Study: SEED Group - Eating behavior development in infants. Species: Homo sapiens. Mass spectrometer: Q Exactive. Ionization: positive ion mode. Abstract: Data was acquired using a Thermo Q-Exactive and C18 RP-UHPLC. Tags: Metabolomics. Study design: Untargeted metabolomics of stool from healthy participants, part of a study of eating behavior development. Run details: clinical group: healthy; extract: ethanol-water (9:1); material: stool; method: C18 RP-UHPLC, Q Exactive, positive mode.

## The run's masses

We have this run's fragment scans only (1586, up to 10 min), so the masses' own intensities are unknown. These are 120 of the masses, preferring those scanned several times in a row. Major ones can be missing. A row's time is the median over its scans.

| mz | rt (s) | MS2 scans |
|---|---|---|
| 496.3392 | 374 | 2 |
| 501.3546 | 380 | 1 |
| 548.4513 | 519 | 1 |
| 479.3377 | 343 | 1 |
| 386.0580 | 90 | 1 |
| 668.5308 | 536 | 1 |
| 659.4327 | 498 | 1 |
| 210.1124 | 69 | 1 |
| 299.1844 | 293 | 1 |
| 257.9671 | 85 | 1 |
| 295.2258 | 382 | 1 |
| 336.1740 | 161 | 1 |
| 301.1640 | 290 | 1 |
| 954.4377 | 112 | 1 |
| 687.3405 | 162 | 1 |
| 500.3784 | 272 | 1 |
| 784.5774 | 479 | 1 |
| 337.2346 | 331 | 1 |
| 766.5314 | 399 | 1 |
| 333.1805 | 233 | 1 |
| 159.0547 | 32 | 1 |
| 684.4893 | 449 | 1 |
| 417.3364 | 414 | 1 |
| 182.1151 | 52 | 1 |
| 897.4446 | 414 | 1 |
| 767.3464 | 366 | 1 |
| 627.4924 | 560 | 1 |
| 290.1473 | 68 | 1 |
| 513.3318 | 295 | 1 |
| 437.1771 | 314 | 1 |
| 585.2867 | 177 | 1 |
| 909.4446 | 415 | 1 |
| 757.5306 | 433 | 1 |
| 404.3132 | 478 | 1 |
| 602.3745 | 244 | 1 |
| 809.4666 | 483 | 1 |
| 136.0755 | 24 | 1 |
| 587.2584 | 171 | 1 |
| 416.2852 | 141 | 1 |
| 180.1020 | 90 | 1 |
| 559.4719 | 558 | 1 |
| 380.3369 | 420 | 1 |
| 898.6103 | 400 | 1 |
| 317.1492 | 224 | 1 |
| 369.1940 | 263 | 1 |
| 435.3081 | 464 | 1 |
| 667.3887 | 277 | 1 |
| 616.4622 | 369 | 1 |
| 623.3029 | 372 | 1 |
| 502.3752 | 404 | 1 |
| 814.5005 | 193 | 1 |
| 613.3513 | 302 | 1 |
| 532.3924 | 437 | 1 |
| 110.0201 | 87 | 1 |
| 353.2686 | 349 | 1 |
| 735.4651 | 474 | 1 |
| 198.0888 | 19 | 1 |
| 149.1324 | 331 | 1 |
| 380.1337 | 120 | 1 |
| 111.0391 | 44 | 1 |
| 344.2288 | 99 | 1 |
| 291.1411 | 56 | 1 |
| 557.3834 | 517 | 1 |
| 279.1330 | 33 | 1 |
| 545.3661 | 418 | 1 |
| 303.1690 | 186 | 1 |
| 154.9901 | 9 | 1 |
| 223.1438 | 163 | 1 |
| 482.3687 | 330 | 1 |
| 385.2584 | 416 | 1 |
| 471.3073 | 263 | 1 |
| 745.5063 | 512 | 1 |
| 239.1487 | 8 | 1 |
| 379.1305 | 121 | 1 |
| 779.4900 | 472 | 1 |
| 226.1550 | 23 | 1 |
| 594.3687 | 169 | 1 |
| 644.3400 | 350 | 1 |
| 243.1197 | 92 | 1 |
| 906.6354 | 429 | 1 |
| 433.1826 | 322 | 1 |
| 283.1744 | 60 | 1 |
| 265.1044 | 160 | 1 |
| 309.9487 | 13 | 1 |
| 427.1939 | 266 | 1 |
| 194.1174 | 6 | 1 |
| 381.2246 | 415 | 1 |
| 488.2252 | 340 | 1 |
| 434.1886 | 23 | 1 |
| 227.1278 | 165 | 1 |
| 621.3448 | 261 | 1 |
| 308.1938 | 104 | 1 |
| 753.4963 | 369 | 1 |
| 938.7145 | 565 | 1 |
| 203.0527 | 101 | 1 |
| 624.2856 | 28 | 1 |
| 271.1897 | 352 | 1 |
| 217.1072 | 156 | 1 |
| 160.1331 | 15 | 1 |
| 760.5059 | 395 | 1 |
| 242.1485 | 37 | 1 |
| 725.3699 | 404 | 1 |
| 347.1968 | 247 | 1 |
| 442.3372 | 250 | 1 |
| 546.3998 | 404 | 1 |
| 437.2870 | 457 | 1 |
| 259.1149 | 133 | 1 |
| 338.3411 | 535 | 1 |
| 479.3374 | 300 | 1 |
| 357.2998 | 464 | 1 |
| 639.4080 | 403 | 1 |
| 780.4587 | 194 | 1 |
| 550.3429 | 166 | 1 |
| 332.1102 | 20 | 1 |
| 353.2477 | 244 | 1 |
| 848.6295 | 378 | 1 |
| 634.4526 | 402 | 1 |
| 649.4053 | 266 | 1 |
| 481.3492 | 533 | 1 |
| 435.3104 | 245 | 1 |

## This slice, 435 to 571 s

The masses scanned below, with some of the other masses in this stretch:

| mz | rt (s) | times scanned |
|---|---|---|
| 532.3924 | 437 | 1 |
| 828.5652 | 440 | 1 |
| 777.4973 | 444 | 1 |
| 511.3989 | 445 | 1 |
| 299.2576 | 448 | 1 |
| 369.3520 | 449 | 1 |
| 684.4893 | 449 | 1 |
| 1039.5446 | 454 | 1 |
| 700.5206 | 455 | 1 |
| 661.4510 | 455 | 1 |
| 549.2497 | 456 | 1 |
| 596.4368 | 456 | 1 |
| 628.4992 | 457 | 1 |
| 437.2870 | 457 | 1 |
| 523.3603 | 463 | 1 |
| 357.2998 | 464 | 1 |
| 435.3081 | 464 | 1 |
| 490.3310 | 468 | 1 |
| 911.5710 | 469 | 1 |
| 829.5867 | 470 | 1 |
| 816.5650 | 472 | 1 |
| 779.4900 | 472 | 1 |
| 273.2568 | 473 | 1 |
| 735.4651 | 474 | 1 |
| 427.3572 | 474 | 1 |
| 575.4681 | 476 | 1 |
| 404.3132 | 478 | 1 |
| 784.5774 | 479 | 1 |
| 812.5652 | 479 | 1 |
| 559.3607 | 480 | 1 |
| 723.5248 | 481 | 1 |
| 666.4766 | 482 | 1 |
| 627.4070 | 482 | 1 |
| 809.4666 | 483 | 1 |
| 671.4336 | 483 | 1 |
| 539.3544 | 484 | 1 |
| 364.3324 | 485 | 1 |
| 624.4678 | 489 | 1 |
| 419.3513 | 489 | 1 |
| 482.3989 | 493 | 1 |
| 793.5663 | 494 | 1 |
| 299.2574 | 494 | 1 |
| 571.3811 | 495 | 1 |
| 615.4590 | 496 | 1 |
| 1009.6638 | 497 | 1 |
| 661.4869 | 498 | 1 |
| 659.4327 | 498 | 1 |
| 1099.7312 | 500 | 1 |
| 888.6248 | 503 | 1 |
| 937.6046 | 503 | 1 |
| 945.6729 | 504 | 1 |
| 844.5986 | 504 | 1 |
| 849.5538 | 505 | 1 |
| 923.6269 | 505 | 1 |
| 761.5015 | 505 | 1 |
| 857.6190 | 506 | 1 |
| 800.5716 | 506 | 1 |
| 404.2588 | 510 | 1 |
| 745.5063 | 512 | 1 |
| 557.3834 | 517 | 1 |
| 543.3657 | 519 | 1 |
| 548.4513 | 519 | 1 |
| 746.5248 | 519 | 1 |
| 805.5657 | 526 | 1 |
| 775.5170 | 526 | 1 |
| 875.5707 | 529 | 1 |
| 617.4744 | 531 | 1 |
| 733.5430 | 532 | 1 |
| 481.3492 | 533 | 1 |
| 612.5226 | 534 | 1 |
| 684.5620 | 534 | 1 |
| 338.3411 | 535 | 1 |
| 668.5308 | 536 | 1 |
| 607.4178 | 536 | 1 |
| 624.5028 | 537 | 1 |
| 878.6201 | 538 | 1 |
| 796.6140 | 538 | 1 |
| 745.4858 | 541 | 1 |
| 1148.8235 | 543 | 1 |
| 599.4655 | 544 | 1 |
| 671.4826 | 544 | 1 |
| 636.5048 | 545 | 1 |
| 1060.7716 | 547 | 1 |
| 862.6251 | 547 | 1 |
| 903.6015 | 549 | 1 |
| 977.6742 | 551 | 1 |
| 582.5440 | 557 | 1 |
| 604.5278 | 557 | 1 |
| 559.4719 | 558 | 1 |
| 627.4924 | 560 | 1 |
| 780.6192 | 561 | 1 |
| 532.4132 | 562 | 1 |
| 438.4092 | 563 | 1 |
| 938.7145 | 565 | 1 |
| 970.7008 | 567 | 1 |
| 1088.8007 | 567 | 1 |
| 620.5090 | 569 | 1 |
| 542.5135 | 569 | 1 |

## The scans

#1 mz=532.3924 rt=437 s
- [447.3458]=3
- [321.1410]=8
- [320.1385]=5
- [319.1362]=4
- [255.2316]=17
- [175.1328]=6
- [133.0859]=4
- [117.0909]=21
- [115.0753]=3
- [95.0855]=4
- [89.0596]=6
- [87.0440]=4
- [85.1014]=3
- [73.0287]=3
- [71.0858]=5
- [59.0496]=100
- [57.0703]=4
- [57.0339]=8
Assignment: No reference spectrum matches. No confident formula. By mass alone: 117.0909 C6H13O2+, 89.0596 C4H9O2+, 71.0858 C5H11+, 59.0496 C3H7O+, 57.0339 C3H5O+.

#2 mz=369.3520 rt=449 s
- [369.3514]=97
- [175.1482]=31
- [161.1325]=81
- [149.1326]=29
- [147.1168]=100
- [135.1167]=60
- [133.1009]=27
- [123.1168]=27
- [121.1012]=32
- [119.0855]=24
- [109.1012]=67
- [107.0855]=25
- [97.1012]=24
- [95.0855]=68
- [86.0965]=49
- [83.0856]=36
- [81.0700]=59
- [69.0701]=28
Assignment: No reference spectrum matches. No confident formula. By mass alone: 161.1325 C12H17+, 149.1326 C11H17+, 147.1168 C11H15+, 135.1167 C10H15+, 123.1168 C9H15+, 121.1012 C9H13+, 119.0855 C9H11+, 109.1012 C8H13+, 107.0855 C8H11+, 97.1012 C7H13+, 95.0855 C7H11+, 86.0965 C5H12N+, 83.0856 C6H11+, 81.0700 C6H9+, 69.0701 C5H9+. Commonly read as 86.0965 (leucine or isoleucine immonium), though other structures fit.

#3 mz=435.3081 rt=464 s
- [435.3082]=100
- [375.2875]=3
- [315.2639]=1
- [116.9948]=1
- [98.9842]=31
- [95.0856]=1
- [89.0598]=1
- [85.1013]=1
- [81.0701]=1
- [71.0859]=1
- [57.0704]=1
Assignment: Ion C24H44NaO5+, likely [M+Na]+ of C24H44O5; structure open. (p = 0.97).
Assigned peaks: 375.2875: C22H40NaO3+ (loss of C2H4O2); 435.3082: C24H44NaO5+ precursor

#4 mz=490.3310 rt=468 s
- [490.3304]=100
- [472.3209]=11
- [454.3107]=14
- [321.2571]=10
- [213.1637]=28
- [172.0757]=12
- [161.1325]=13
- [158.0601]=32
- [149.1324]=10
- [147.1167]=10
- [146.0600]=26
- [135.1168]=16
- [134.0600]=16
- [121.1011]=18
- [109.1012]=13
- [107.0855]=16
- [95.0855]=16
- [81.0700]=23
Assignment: Best ion formula, uncertain: C32H44NO3+. (p = 0.70).
Assigned peaks: 81.0700: C6H9+; 95.0855: C7H11+; 107.0855: C8H11+; 109.1012: C8H13+; 121.1011: C9H13+; 134.0600: C8H8NO+; 135.1168: C10H15+; 146.0600: C9H8NO+; 147.1167: C11H15+; 149.1324: C11H17+; 158.0601: C10H8NO+; 161.1325: C12H17+; 172.0757: C11H10NO+; 213.1637: C16H21+; 321.2571: C24H33+ (loss of C8H11NO3); 454.3107: C32H40NO+ (loss of 2 H2O); 472.3209: C32H42NO2+ (loss of H2O); 490.3304: C32H44NO3+ precursor

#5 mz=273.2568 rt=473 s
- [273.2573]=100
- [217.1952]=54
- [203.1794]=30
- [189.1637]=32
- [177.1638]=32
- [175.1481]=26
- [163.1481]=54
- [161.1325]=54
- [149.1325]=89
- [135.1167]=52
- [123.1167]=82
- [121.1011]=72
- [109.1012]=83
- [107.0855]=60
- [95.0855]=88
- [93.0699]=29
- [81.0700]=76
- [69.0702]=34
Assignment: Composition C20H33+; not identified further. (p = 1.00).
Assigned peaks: 69.0702: C5H9+; 81.0700: C6H9+ (loss of C14H24); 93.0699: C7H9+ (loss of C13H24); 95.0855: C7H11+ (loss of C13H22); 107.0855: C8H11+ (loss of C12H22); 109.1012: C8H13+ (loss of C12H20); 121.1011: C9H13+ (loss of C11H20); 123.1167: C9H15+ (loss of C11H18); 135.1167: C10H15+ (loss of C10H18); 149.1325: C11H17+ (loss of C9H16); 161.1325: C12H17+ (loss of C8H16); 163.1481: C12H19+ (loss of C8H14); 175.1481: C13H19+ (loss of C7H14); 177.1638: C13H21+ (loss of C7H12); 189.1637: C14H21+ (loss of C6H12); 203.1794: C15H23+ (loss of C5H10); 217.1952: C16H25+ (loss of C4H8); 273.2573: C20H33+ precursor

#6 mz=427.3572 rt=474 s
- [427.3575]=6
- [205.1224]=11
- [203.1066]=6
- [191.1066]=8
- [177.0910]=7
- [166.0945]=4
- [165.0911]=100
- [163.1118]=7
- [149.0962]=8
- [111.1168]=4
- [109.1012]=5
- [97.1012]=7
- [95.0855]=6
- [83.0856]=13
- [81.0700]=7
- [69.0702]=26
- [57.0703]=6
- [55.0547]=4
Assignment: Composition C29H47O2+; not identified further. (p = 0.99).
Assigned peaks: 55.0547: C4H7+; 57.0703: C4H9+; 69.0702: C5H9+; 81.0700: C6H9+; 83.0856: C6H11+; 95.0855: C7H11+; 97.1012: C7H13+; 109.1012: C8H13+; 149.0962: C10H13O+; 163.1118: C11H15O+; 165.0911: C10H13O2+; 177.0910: C11H13O2+; 191.1066: C12H15O2+; 203.1066: C13H15O2+; 205.1224: C13H17O2+; 427.3575: C29H47O2+ precursor

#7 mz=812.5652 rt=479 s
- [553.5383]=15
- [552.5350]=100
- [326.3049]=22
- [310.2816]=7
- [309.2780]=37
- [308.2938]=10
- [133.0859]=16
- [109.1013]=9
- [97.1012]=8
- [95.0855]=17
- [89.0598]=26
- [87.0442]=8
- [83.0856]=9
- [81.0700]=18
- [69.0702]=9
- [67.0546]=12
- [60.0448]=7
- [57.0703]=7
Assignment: Ion C41H83NO12P+, likely [M+H]+ of C41H82NO12P; structure open. (p = 0.93). Class: Sphingolipids.
Assigned peaks: 57.0703: C4H9+; 60.0448: C2H6NO+; 67.0546: C5H7+; 69.0702: C5H9+; 81.0700: C6H9+; 83.0856: C6H11+; 87.0442: C4H7O2+; 95.0855: C7H11+; 97.1012: C7H13+; 109.1013: C8H13+; 308.2938: C20H38NO+; 309.2780: C20H37O2+; 326.3049: C20H40NO2+; 552.5350: C35H70NO3+

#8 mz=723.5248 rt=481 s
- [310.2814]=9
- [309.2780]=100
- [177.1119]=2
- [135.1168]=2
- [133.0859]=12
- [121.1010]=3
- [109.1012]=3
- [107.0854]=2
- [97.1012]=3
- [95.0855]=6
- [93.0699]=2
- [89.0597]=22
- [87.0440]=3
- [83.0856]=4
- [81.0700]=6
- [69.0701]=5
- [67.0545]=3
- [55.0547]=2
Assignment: Composition C38H75O12+; not identified further. (p = 0.97). Class: Fatty Acyls.
Assigned peaks: 69.0701: C5H9+; 81.0700: C6H9+; 83.0856: C6H11+; 89.0597: C4H9O2+; 95.0855: C7H11+; 309.2780: C20H37O2+

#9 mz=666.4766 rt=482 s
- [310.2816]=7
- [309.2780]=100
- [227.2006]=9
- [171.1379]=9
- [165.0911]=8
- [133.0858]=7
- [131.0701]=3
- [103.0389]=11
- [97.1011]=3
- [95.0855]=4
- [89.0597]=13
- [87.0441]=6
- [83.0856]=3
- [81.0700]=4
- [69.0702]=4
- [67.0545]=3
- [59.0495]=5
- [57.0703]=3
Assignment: Ion C34H68NO11+, likely [M+NH4]+ of C34H64O11; structure open. (p = 0.98).
Ranked candidates for C34H64O11 [M+NH4]+: CCCCCCCCC=CCCCCCCCC(=O)OCCOCCOCCOCCOCCOCCOCCOCC(=O)O (in silico) (0.10); CCCCCCCCC=CCCCCCCCC(=O)OCCOCCOCC(OCCO)C1OCC(OCCO)C1OCCO (0.05); CCCCCCCCC=CCCCCCCCC(=O)OCCOCC(OCCO)C1OCC(OCCOCCO)C1OCCO (0.05); other (0.80)
Assigned peaks: 59.0495: C3H7O+; 81.0700: C6H9+; 87.0441: C4H7O2+; 89.0597: C4H9O2+; 95.0855: C7H11+; 103.0389: C4H7O3+; 165.0911: C10H13O2+; 171.1379: C10H19O2+; 227.2006: C14H27O2+; 309.2780: C20H37O2+

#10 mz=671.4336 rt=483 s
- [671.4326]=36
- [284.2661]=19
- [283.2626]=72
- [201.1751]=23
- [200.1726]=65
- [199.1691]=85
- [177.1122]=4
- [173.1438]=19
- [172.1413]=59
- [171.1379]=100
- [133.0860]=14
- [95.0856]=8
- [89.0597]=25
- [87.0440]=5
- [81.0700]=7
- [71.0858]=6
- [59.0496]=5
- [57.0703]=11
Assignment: Elutes with scan 9, and the two masses fit one molecule, C34H64O11, as [M+NH4]+ there and [M+Na]+ here. The ion is then C34H64NaO11+.
Assigned peaks: 57.0703: C4H9+; 59.0496: C3H7O+; 71.0858: C5H11+; 81.0700: C6H9+; 87.0440: C4H7O2+; 89.0597: C4H9O2+; 95.0856: C7H11+; 171.1379: C10H19O2+; 177.1122: C8H17O4+; 199.1691: C12H23O2+; 283.2626: C18H35O2+; 671.4326: C34H64NaO11+ precursor

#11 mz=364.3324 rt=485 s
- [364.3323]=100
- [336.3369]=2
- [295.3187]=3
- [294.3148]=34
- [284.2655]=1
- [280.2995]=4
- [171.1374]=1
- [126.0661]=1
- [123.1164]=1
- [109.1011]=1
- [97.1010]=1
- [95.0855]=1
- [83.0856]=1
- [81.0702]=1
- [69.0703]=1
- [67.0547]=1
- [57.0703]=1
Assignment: Composition C22H42N3O+; not identified further. (p = 0.90).
Assigned peaks: 280.2995: C19H38N+ (loss of C3H4N2O); 294.3148: C20H40N+ (loss of C2H2N2O); 336.3369: C21H42N3+ (loss of CO); 364.3323: C22H42N3O+ precursor

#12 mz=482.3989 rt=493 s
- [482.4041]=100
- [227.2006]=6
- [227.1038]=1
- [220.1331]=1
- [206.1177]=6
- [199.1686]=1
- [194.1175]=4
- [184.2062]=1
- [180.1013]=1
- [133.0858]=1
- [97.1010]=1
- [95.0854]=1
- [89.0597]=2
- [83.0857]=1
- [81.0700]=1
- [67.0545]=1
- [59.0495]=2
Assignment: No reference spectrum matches. No confident formula. By mass alone: 97.1010 C7H13+, 95.0854 C7H11+, 89.0597 C4H9O2+, 83.0857 C6H11+, 81.0700 C6H9+, 67.0545 C5H7+, 59.0495 C3H7O+. Commonly read as 89.0597 (polyethylene glycol unit), though other structures fit.

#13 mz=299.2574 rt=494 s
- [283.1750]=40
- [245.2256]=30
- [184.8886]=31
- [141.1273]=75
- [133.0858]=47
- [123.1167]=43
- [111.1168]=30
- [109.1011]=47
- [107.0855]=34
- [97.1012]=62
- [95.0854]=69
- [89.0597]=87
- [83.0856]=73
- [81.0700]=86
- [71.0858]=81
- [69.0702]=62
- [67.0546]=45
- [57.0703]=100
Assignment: Ion C18H35O3+, likely [M+H]+ of C18H34O3; structure open. (p = 0.79).
Ranked candidates for C18H34O3 [M+H]+: FA 18:1+1O, CCCCCCCCC1OC1CCCCCCCC(=O)O (0.06); 10-Oxooctadecanoic acid, CCCCCCCCC(=O)CCCCCCCCC(=O)O (0.04); other (0.90)
Assigned peaks: 57.0703: C4H9+; 67.0546: C5H7+; 69.0702: C5H9+; 71.0858: C5H11+; 81.0700: C6H9+; 83.0856: C6H11+; 95.0854: C7H11+; 97.1012: C7H13+; 107.0855: C8H11+; 109.1011: C8H13+ (loss of C10H22O3); 111.1168: C8H15+ (loss of C10H20O3); 123.1167: C9H15+ (loss of C9H20O3); 141.1273: C9H17O+ (loss of C9H18O2); 245.2256: C18H29+ (loss of 3 H2O)

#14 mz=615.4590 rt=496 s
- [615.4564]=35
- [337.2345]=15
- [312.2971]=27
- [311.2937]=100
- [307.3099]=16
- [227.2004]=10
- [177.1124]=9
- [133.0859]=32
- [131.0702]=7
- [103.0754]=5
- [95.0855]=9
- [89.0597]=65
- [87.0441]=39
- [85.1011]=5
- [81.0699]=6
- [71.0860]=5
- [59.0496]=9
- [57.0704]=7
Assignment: Best ion formula, uncertain: C36H64NaO6+. This ion alone may not settle the call. (p = 0.88).
Assigned peaks: 57.0704: C4H9+; 59.0496: C3H7O+; 71.0860: C5H11+; 81.0699: C6H9+; 85.1011: C6H13+; 87.0441: C4H7O2+; 95.0855: C7H11+; 103.0754: C5H11O2+; 131.0702: C6H11O3+; 227.2004: C14H27O2+; 311.2937: C20H39O2+; 337.2345: C18H34NaO4+; 615.4564: C36H64NaO6+ precursor

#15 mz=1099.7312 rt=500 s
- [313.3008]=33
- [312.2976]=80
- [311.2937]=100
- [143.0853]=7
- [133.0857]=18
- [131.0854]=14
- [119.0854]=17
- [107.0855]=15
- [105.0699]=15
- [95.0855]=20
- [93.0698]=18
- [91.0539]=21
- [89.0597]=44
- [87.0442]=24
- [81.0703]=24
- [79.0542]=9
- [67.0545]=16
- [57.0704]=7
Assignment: Ion C54H108NaO20+, likely [M+Na]+ of C54H108O20; structure open. This ion alone may not settle the call. (p = 0.74).
Assigned peaks: 57.0704: C4H9+; 67.0545: C5H7+; 79.0542: C6H7+; 81.0703: C6H9+; 87.0442: C4H7O2+; 89.0597: C4H9O2+; 91.0539: C7H7+; 93.0698: C7H9+; 95.0855: C7H11+; 105.0699: C8H9+; 107.0855: C8H11+; 119.0854: C9H11+; 131.0854: C10H11+; 143.0853: C11H11+; 311.2937: C20H39O2+

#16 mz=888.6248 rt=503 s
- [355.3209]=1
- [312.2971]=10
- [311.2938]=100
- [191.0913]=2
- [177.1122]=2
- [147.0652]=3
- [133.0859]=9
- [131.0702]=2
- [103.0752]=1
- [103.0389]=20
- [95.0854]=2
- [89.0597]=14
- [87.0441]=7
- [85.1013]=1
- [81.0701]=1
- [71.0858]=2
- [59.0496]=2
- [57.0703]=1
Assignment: Tentatively CCCCCCCCCCCCCCCCCC(=O)OCCOCCOCCOCCOCCOCCOCCOCCOCCOCCOCCOCCOCC(=O)O or a related isomer (C44H86O16, [M+NH4]+). (p = 0.68).
Assigned peaks: 87.0441: C4H7O2+; 89.0597: C4H9O2+; 103.0389: C4H7O3+; 311.2938: C20H39O2+

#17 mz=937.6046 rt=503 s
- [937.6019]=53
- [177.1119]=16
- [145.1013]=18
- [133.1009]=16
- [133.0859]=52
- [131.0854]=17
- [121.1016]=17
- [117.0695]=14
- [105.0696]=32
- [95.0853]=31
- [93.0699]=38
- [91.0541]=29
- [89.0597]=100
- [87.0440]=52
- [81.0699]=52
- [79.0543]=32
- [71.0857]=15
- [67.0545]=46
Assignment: Ion C46H90NaO17+, likely [M+Na]+ of C46H90O17; structure open. This ion alone may not settle the call. (p = 0.88).
Assigned peaks: 67.0545: C5H7+; 71.0857: C5H11+; 79.0543: C6H7+; 81.0699: C6H9+; 87.0440: C4H7O2+; 89.0597: C4H9O2+; 91.0541: C7H7+; 93.0699: C7H9+; 95.0853: C7H11+; 105.0696: C8H9+; 117.0695: C9H9+; 121.1016: C9H13+; 131.0854: C10H11+; 145.1013: C11H13+; 177.1119: C8H17O4+; 937.6019: C46H90NaO17+ precursor

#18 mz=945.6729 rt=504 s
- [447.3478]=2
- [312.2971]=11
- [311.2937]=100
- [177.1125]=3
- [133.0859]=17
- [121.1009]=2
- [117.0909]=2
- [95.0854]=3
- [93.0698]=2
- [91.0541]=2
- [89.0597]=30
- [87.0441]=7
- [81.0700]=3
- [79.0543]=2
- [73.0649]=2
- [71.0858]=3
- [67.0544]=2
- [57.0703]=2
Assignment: Best ion formula, uncertain: C48H97O17+. (p = 0.80).
Assigned peaks: 87.0441: C4H7O2+; 89.0597: C4H9O2+; 311.2937: C20H39O2+

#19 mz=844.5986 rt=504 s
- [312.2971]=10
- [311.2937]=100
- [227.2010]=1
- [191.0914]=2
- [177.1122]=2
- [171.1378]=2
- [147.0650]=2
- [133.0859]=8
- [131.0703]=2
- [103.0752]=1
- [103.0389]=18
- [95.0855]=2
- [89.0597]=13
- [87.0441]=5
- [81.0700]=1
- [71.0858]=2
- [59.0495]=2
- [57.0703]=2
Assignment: Tentatively CCCCCCCCCCCCCCCCCC(=O)OCCOCCOCCOCCOCCOCCOCCOCCOCCOCCOCCOCC(=O)O or a related isomer (C42H82O15, [M+NH4]+). (p = 0.69). Class: Carboxylic acids and derivatives.
Assigned peaks: 87.0441: C4H7O2+; 89.0597: C4H9O2+; 103.0389: C4H7O3+; 311.2937: C20H39O2+

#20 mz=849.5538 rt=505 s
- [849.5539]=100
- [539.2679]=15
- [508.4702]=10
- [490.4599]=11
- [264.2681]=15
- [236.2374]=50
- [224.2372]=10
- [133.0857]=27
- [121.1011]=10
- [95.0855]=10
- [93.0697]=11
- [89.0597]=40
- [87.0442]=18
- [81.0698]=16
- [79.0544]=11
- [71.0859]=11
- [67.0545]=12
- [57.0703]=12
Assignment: Comes out with scan 19, and the two masses fit one molecule, C42H82O15, as [M+NH4]+ there and [M+Na]+ here. So this ion is probably C42H82NaO15+.
Ranked candidates for C42H82O15 [M+Na]+: CCCCCCCCCCCCCCCCCC(=O)OCCOCCOCCOCCOCCOCCOCCOCCOCCOCCOCCOCC(=O)O (0.39); other (0.61)
Assigned peaks: 57.0703: C4H9+; 67.0545: C5H7+; 71.0859: C5H11+; 79.0544: C6H7+; 81.0698: C6H9+; 87.0442: C4H7O2+; 89.0597: C4H9O2+; 93.0697: C7H9+; 95.0855: C7H11+; 121.1011: C9H13+; 849.5539: C42H82NaO15+ precursor

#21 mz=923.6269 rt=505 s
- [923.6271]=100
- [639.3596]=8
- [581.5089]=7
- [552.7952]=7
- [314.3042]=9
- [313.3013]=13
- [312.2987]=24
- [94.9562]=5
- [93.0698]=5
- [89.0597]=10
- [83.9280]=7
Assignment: Best ion formula, uncertain: C46H92NaO16+. A better scan would help confirm this.

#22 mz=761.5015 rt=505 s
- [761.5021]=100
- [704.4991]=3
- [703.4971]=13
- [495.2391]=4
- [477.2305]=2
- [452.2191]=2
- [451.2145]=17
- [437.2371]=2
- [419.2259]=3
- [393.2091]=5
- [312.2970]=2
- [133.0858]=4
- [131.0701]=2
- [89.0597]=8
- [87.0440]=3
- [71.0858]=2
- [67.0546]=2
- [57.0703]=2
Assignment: [M+Na]+ of C38H74O13; probably CCCCCCCCCCCCCCCCCC(=O)OCCOCCOCCOCCOCCOCCOCCOCCOCCOCC(=O)O or a near isomer. (p = 0.74).
Assigned peaks: 57.0703: C4H9+; 67.0546: C5H7+; 71.0858: C5H11+; 87.0440: C4H7O2+; 89.0597: C4H9O2+; 131.0701: C6H11O3+; 393.2091: C16H34NaO9+; 451.2145: C18H36NaO11+; 477.2305: C20H38NaO11+; 495.2391: C20H40NaO12+; 761.5021: C38H74NaO13+ precursor

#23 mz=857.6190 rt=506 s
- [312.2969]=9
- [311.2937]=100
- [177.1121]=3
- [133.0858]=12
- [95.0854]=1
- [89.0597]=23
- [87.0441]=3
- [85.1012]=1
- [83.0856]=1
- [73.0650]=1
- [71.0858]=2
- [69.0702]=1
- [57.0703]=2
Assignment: Best ion formula, uncertain: C44H89O15+. (p = 0.73).
Assigned peaks: 89.0597: C4H9O2+; 311.2937: C20H39O2+

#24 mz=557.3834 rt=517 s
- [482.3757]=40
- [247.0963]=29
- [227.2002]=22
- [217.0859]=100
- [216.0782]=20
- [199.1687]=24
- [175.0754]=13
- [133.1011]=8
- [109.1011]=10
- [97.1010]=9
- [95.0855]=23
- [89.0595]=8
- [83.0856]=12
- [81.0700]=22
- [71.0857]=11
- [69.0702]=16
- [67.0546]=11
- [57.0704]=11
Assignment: Ion C34H53O6+, likely [M+H]+ of C34H52O6; structure open. (p = 0.72).
Ranked candidates for C34H52O6 [M+H]+: CCCCCCCCCCCCCCCC(=O)Oc1cc(O)cc2c1C(=O)OC(C)CCCC(=O)CCCC=C2 (0.07); CCCCCCCCCCCCCCCC(=O)Oc1cc(O)c2c(c1)C=CCCCC(=O)CCCC(C)OC2=O (0.04); other (0.89)
Assigned peaks: 57.0704: C4H9+; 67.0546: C5H7+; 69.0702: C5H9+; 71.0857: C5H11+; 81.0700: C6H9+; 83.0856: C6H11+; 95.0855: C7H11+; 97.1010: C7H13+; 109.1011: C8H13+; 175.0754: C11H11O2+; 199.1687: C12H23O2+; 216.0782: C13H12O3+•; 217.0859: C13H13O3+; 227.2002: C14H27O2+; 247.0963: C14H15O4+; 482.3757: C32H50O3+•

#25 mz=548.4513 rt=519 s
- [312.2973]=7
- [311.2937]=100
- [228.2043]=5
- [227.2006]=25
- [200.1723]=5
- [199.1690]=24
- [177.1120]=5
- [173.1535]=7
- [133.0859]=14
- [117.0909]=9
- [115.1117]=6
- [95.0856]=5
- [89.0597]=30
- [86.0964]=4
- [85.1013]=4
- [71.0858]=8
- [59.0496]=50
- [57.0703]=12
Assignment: Best ion formula, uncertain: C30H62NO7+. This ion alone may not settle the call. (p = 0.61).
Assigned peaks: 57.0703: C4H9+; 59.0496: C3H7O+; 71.0858: C5H11+; 85.1013: C6H13+; 86.0964: C5H12N+; 95.0856: C7H11+; 115.1117: C7H15O+; 117.0909: C6H13O2+; 173.1535: C10H21O2+; 199.1690: C12H23O2+; 227.2006: C14H27O2+; 311.2937: C20H39O2+

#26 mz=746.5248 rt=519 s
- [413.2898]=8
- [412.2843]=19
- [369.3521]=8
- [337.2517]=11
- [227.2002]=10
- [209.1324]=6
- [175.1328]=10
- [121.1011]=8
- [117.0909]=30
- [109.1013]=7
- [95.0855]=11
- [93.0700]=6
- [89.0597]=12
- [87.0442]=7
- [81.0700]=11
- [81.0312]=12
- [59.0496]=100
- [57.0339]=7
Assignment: Best ion formula, uncertain: C36H76NO14+. This spectrum alone may not be enough to confirm it. (p = 0.57).
Ranked candidates for C36H72O14 [M+NH4]+: CCCCCCCCCCCC(=O)OCCOCCOCCOCCOCCOCCOCCOCCOCCOCCOCCOCCO (0.23); other (0.77)
Assigned peaks: 57.0339: C3H5O+; 59.0496: C3H7O+; 81.0700: C6H9+; 87.0442: C4H7O2+; 89.0597: C4H9O2+; 93.0700: C7H9+; 95.0855: C7H11+; 109.1013: C8H13+; 117.0909: C6H13O2+; 121.1011: C9H13+; 175.1328: C9H19O3+; 209.1324: C16H17+; 227.2002: C14H27O2+; 337.2517: C24H33O+; 369.3521: C27H45+

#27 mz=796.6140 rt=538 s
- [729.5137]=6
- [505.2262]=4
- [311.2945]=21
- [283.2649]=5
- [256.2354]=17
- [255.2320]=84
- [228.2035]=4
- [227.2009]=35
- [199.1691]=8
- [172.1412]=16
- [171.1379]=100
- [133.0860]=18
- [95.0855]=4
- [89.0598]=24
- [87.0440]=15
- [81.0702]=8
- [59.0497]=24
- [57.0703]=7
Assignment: Tentatively CCCCCCCCCCCCCCCC(=O)OCCOCCOCCOCCOCCOCCOCCOCCOCCOC(=O)CCCCCCC or a related isomer (C42H82O12, [M+NH4]+). (p = 0.50).
Ranked candidates for C42H82O12 [M+NH4]+: CCCCCCCCCCCCCCCC(=O)OCCOCCOCCOCCOCCOCCOCCOCCOCCOC(=O)CCCCCCC (0.13); CCCCCCCCCCCC(=O)OCCOCCOCCOCCOCCOCCOCCOCCOCCOC(=O)CCCCCCCCCCC (0.08); other (0.79)
Assigned peaks: 57.0703: C4H9+; 59.0497: C3H7O+; 81.0702: C6H9+; 87.0440: C4H7O2+; 95.0855: C7H11+; 171.1379: C10H19O2+; 199.1691: C12H23O2+; 227.2009: C14H27O2+; 255.2320: C16H31O2+; 311.2945: C20H39O2+

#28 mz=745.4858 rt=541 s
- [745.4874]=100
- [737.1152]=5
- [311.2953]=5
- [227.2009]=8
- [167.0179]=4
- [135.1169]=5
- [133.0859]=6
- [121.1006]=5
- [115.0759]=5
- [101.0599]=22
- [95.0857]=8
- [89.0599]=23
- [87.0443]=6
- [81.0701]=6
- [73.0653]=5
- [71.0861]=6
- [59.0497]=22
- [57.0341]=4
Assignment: Best ion formula, uncertain: C38H74KO11+. This ion alone may not settle the call. (p = 0.67).
Assigned peaks: 57.0341: C3H5O+; 59.0497: C3H7O+; 71.0861: C5H11+; 73.0653: C4H9O+; 81.0701: C6H9+; 87.0443: C4H7O2+; 95.0857: C7H11+; 101.0599: C5H9O2+; 115.0759: C6H11O2+; 121.1006: C9H13+; 135.1169: C10H15+; 167.0179: C4H7O7+; 227.2009: C14H27O2+; 311.2953: C20H39O2+; 745.4874: C38H74KO11+ precursor

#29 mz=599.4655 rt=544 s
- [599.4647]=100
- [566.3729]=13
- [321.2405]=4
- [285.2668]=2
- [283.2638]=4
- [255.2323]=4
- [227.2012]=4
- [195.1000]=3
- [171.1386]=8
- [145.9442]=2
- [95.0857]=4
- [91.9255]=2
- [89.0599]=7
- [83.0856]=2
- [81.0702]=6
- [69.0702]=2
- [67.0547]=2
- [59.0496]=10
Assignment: Best ion formula, uncertain: C36H64NaO5+. This ion alone may not settle the call. (p = 0.63).
Assigned peaks: 59.0496: C3H7O+; 67.0547: C5H7+; 69.0702: C5H9+; 81.0702: C6H9+; 83.0856: C6H11+; 95.0857: C7H11+; 171.1386: C10H19O2+; 195.1000: C9H16NaO3+; 227.2012: C14H27O2+; 255.2323: C16H31O2+; 283.2638: C18H35O2+; 321.2405: C18H34NaO3+; 599.4647: C36H64NaO5+ precursor

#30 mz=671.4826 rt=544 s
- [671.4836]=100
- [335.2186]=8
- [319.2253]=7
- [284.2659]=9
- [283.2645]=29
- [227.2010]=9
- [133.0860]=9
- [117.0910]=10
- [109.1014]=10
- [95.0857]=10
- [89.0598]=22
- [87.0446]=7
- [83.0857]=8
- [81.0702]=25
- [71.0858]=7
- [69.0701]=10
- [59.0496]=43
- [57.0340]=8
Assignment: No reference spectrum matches. No confident formula. By mass alone: 117.0910 C6H13O2+, 109.1014 C8H13+, 95.0857 C7H11+, 89.0598 C4H9O2+, 87.0446 C4H7O2+, 83.0857 C6H11+, 81.0702 C6H9+, 71.0858 C5H11+, 69.0701 C5H9+, 59.0496 C3H7O+, 57.0340 C3H5O+. Commonly read as 89.0598 (polyethylene glycol unit), though other structures fit.

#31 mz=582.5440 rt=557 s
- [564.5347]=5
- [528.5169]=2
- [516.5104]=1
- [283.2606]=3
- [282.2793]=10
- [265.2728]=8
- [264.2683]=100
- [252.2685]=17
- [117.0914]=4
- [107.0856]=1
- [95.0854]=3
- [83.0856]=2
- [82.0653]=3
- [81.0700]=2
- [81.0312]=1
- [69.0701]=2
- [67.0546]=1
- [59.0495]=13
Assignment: [M+H]+ of Cer 36:1;O3, C36H71NO4. (p = 0.92).
Assigned peaks: 59.0495: C3H7O+; 117.0914: C6H13O2+; 252.2685: C17H34N+; 264.2683: C18H34N+; 282.2793: C18H36NO+; 564.5347: C36H70NO3+ (loss of H2O)

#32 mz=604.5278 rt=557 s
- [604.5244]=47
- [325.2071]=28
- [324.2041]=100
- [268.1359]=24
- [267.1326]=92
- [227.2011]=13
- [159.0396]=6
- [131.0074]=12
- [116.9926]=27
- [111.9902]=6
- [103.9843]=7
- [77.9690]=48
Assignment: Elutes with scan 31, and together they fit one molecule, C36H71NO4, as [M+H]+ there and [M+Na]+ here. So this ion is probably C36H71NNaO4+.

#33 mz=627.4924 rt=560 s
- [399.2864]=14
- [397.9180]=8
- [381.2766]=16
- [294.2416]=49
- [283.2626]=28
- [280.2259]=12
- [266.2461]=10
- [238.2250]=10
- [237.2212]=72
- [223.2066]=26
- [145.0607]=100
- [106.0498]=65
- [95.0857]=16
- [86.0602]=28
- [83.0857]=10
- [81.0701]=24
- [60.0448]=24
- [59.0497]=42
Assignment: Ion C35H67N2O7+, likely [M+H]+ of C35H66N2O7; structure open. (p = 0.93). Class: Carboxylic acids and derivatives.
Ranked candidates for C35H66N2O7 [M+H]+: CCCCCCCCCCCCCCC(=O)OC(CCCCCCC)CCCCCCC(=O)NCC(=O)NC(CO)C(=O)O (0.09); NAGlySer 14:0/16:0, CCCCCCCCCCCCCC(=O)OC(CCCCCCCC)CCCCCCC(=O)NCC(=O)NC(CO)C(=O)O (0.05); CC(C)CCCCCCCCCCC(=O)OC(CCCCCCCCCCC(C)C)CC(=O)NCC(=O)NC(CO)C(=O)O (in silico) (0.03); other (0.83)
Assigned peaks: 59.0497: C3H7O+; 60.0448: C2H6NO+; 81.0701: C6H9+; 83.0857: C6H11+; 86.0602: C4H8NO+; 95.0857: C7H11+; 106.0498: C3H8NO3+; 145.0607: C5H9N2O3+; 223.2066: C15H27O+; 237.2212: C16H29O+; 280.2259: C17H30NO2+; 283.2626: C18H35O2+; 294.2416: C18H32NO2+; 399.2864: C21H39N2O5+

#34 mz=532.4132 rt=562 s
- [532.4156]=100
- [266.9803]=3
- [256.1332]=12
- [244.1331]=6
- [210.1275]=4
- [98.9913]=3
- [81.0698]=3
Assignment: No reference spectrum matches. Tentative formulas, best first: C36H54NO2+, score 0.17. By mass alone: 81.0698 C6H9+.

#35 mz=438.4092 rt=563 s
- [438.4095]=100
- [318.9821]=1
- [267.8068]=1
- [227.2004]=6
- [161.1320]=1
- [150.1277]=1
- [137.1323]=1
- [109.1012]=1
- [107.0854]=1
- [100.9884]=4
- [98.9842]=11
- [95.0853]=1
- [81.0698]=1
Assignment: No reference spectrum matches. No confident formula. By mass alone: 161.1320 C12H17+, 150.1277 C10H16N+, 109.1012 C8H13+, 107.0854 C8H11+, 81.0698 C6H9+.

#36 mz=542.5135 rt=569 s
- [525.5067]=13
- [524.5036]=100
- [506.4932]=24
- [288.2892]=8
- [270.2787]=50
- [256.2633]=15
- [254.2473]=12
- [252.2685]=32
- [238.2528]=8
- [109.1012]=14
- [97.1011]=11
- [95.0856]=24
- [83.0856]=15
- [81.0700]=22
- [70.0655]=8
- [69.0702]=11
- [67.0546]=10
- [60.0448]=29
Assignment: Ion C33H68NO4+, likely [M+H]+ of C33H67NO4; structure open. (p = 0.97). Class: Sphingolipids.
Assigned peaks: 60.0448: C2H6NO+; 67.0546: C5H7+; 69.0702: C5H9+; 70.0655: C4H8N+; 81.0700: C6H9+; 83.0856: C6H11+; 95.0856: C7H11+; 97.1011: C7H13+; 109.1012: C8H13+; 238.2528: C16H32N+; 252.2685: C17H34N+; 254.2473: C16H32NO+; 256.2633: C16H34NO+; 270.2787: C17H36NO+; 288.2892: C17H38NO2+; 506.4932: C33H64NO2+ (loss of 2 H2O); 524.5036: C33H66NO3+ (loss of H2O)

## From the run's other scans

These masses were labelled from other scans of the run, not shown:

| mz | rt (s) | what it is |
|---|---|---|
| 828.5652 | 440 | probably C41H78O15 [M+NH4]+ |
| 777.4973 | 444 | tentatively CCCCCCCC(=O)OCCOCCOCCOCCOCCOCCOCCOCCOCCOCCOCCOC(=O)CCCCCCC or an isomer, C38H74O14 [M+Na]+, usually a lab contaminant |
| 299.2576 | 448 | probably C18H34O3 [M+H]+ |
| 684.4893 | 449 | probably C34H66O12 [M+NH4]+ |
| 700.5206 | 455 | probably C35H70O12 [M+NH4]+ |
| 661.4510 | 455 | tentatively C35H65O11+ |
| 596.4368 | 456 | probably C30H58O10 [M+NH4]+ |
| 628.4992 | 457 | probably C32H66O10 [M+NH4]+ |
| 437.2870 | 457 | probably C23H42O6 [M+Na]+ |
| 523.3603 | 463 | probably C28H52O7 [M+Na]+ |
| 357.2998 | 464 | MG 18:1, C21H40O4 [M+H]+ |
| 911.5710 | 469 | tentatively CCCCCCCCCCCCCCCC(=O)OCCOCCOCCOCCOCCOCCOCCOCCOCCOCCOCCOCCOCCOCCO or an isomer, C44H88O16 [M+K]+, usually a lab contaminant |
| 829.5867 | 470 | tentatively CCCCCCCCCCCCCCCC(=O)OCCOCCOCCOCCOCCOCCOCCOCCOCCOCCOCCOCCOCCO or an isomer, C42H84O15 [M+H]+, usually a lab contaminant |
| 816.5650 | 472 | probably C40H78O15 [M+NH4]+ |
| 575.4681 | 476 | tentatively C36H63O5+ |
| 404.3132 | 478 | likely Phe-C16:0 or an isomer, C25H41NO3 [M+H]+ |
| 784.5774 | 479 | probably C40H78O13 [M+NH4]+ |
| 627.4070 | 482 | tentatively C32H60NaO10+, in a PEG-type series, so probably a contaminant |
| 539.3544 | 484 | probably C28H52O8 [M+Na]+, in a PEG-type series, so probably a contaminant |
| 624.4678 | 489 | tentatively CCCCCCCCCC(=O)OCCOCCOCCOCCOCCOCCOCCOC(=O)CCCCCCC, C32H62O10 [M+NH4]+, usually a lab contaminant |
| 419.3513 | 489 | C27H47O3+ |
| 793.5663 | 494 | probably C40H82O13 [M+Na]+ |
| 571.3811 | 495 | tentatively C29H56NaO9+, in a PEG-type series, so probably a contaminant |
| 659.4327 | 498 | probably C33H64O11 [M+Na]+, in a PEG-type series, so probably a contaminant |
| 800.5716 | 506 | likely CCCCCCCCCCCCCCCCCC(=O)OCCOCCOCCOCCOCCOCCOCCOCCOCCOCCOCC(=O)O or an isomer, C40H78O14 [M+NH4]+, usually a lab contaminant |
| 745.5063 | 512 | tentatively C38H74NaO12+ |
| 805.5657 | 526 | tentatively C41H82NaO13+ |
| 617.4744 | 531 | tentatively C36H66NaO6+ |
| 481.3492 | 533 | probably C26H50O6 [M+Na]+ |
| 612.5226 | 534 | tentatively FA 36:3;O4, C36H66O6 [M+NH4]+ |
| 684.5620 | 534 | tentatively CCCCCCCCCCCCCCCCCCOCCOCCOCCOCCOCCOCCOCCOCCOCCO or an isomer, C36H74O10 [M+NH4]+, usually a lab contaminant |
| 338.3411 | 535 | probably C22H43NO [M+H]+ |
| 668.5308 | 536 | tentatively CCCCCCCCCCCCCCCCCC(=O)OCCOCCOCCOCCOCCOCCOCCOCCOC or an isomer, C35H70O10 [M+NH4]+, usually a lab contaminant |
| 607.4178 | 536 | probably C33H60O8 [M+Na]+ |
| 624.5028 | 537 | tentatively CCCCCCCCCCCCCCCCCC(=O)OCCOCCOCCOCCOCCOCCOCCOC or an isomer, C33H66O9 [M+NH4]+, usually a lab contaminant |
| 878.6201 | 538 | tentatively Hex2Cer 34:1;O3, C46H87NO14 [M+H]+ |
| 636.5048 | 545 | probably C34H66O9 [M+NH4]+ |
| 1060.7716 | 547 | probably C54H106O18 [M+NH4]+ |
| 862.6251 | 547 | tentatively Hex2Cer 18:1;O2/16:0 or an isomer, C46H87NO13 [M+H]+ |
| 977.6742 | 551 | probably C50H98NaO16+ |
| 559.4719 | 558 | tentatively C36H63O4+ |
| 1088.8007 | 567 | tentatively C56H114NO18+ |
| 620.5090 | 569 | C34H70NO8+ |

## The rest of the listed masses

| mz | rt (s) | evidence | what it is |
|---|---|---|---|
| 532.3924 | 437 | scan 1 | unknown |
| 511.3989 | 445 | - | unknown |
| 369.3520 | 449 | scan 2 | unknown |
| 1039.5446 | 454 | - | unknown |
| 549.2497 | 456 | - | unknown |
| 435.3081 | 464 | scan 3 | probably C24H44O5 [M+Na]+ |
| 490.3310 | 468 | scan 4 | tentatively C32H44NO3+ |
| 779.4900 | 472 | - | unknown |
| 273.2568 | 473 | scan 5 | C20H33+ |
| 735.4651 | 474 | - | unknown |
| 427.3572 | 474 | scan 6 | C29H47O2+ |
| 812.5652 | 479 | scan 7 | probably C41H82NO12P [M+H]+ |
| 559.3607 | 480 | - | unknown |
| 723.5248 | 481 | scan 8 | C38H75O12+ |
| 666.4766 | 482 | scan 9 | probably C34H64O11 [M+NH4]+ |
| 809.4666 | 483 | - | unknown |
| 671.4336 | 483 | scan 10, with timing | probably [M+Na]+ of the molecule that gives 666.4766 (C34H64O11) |
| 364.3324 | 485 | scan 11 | C22H42N3O+ |
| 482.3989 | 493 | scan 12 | unknown |
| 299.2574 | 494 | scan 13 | probably C18H34O3 [M+H]+ |
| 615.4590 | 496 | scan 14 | tentatively C36H64NaO6+ |
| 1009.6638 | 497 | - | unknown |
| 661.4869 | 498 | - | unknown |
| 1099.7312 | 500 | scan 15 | probably C54H108O20 [M+Na]+ |
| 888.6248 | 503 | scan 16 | tentatively CCCCCCCCCCCCCCCCCC(=O)OCCOCCOCCOCCOCCOCCOCCOCCOCCOCCOCCOCCOCC(=O)O or an isomer, C44H86O16 [M+NH4]+, usually a lab contaminant |
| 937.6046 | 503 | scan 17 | probably C46H90O17 [M+Na]+, in a PEG-type series, so probably a contaminant |
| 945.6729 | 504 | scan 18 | tentatively C48H97O17+ |
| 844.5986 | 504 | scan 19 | tentatively CCCCCCCCCCCCCCCCCC(=O)OCCOCCOCCOCCOCCOCCOCCOCCOCCOCCOCCOCC(=O)O or an isomer, C42H82O15 [M+NH4]+, usually a lab contaminant |
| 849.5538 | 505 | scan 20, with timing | probably [M+Na]+ of the molecule that gives 844.5986 (C42H82O15), usually a lab contaminant |
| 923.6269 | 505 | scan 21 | tentatively C46H92NaO16+ |
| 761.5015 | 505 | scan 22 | likely CCCCCCCCCCCCCCCCCC(=O)OCCOCCOCCOCCOCCOCCOCCOCCOCCOCC(=O)O or an isomer, C38H74O13 [M+Na]+, usually a lab contaminant |
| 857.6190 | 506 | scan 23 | tentatively C44H89O15+ |
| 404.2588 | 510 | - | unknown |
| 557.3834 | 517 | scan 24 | probably C34H52O6 [M+H]+ |
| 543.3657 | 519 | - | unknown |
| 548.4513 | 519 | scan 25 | tentatively C30H62NO7+ |
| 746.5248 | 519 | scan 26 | tentatively C36H76NO14+ |
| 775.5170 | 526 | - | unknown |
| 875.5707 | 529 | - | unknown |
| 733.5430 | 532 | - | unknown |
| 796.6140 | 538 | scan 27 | tentatively CCCCCCCCCCCCCCCC(=O)OCCOCCOCCOCCOCCOCCOCCOCCOCCOC(=O)CCCCCCC or an isomer, C42H82O12 [M+NH4]+, usually a lab contaminant |
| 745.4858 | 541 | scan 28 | tentatively C38H74KO11+ |
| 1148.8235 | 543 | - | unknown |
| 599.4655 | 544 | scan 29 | tentatively C36H64NaO5+ |
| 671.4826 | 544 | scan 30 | unknown |
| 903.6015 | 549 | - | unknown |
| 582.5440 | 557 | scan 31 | Cer 36:1;O3, C36H71NO4 [M+H]+ |
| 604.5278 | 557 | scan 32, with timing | probably [M+Na]+ of the molecule that gives 582.5440 (Cer 36:1;O3) |
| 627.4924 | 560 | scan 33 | probably C35H66N2O7 [M+H]+ |
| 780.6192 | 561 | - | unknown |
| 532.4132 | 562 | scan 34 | unknown |
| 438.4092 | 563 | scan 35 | unknown |
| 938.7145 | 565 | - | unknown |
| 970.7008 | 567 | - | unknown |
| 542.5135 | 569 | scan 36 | probably C33H67NO4 [M+H]+ |

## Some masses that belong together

- At 482 s, 2 masses probably come from one molecule, C34H64O11: 666.4766 [M+NH4]+ and 671.4336 [M+Na]+.
- At 504 s, 2 masses probably come from one molecule, tentatively CCCCCCCCCCCCCCCCCC(=O)OCCOCCOCCOCCOCCOCCOCCOCCOCCOCCOCCOCC(=O)O or an isomer (C42H82O15), usually a lab contaminant: 844.5986 [M+NH4]+ and 849.5538 [M+Na]+.
- At 557 s, 2 masses probably come from one molecule, Cer 36:1;O3 (C36H71NO4): 582.5440 [M+H]+ and 604.5278 [M+Na]+.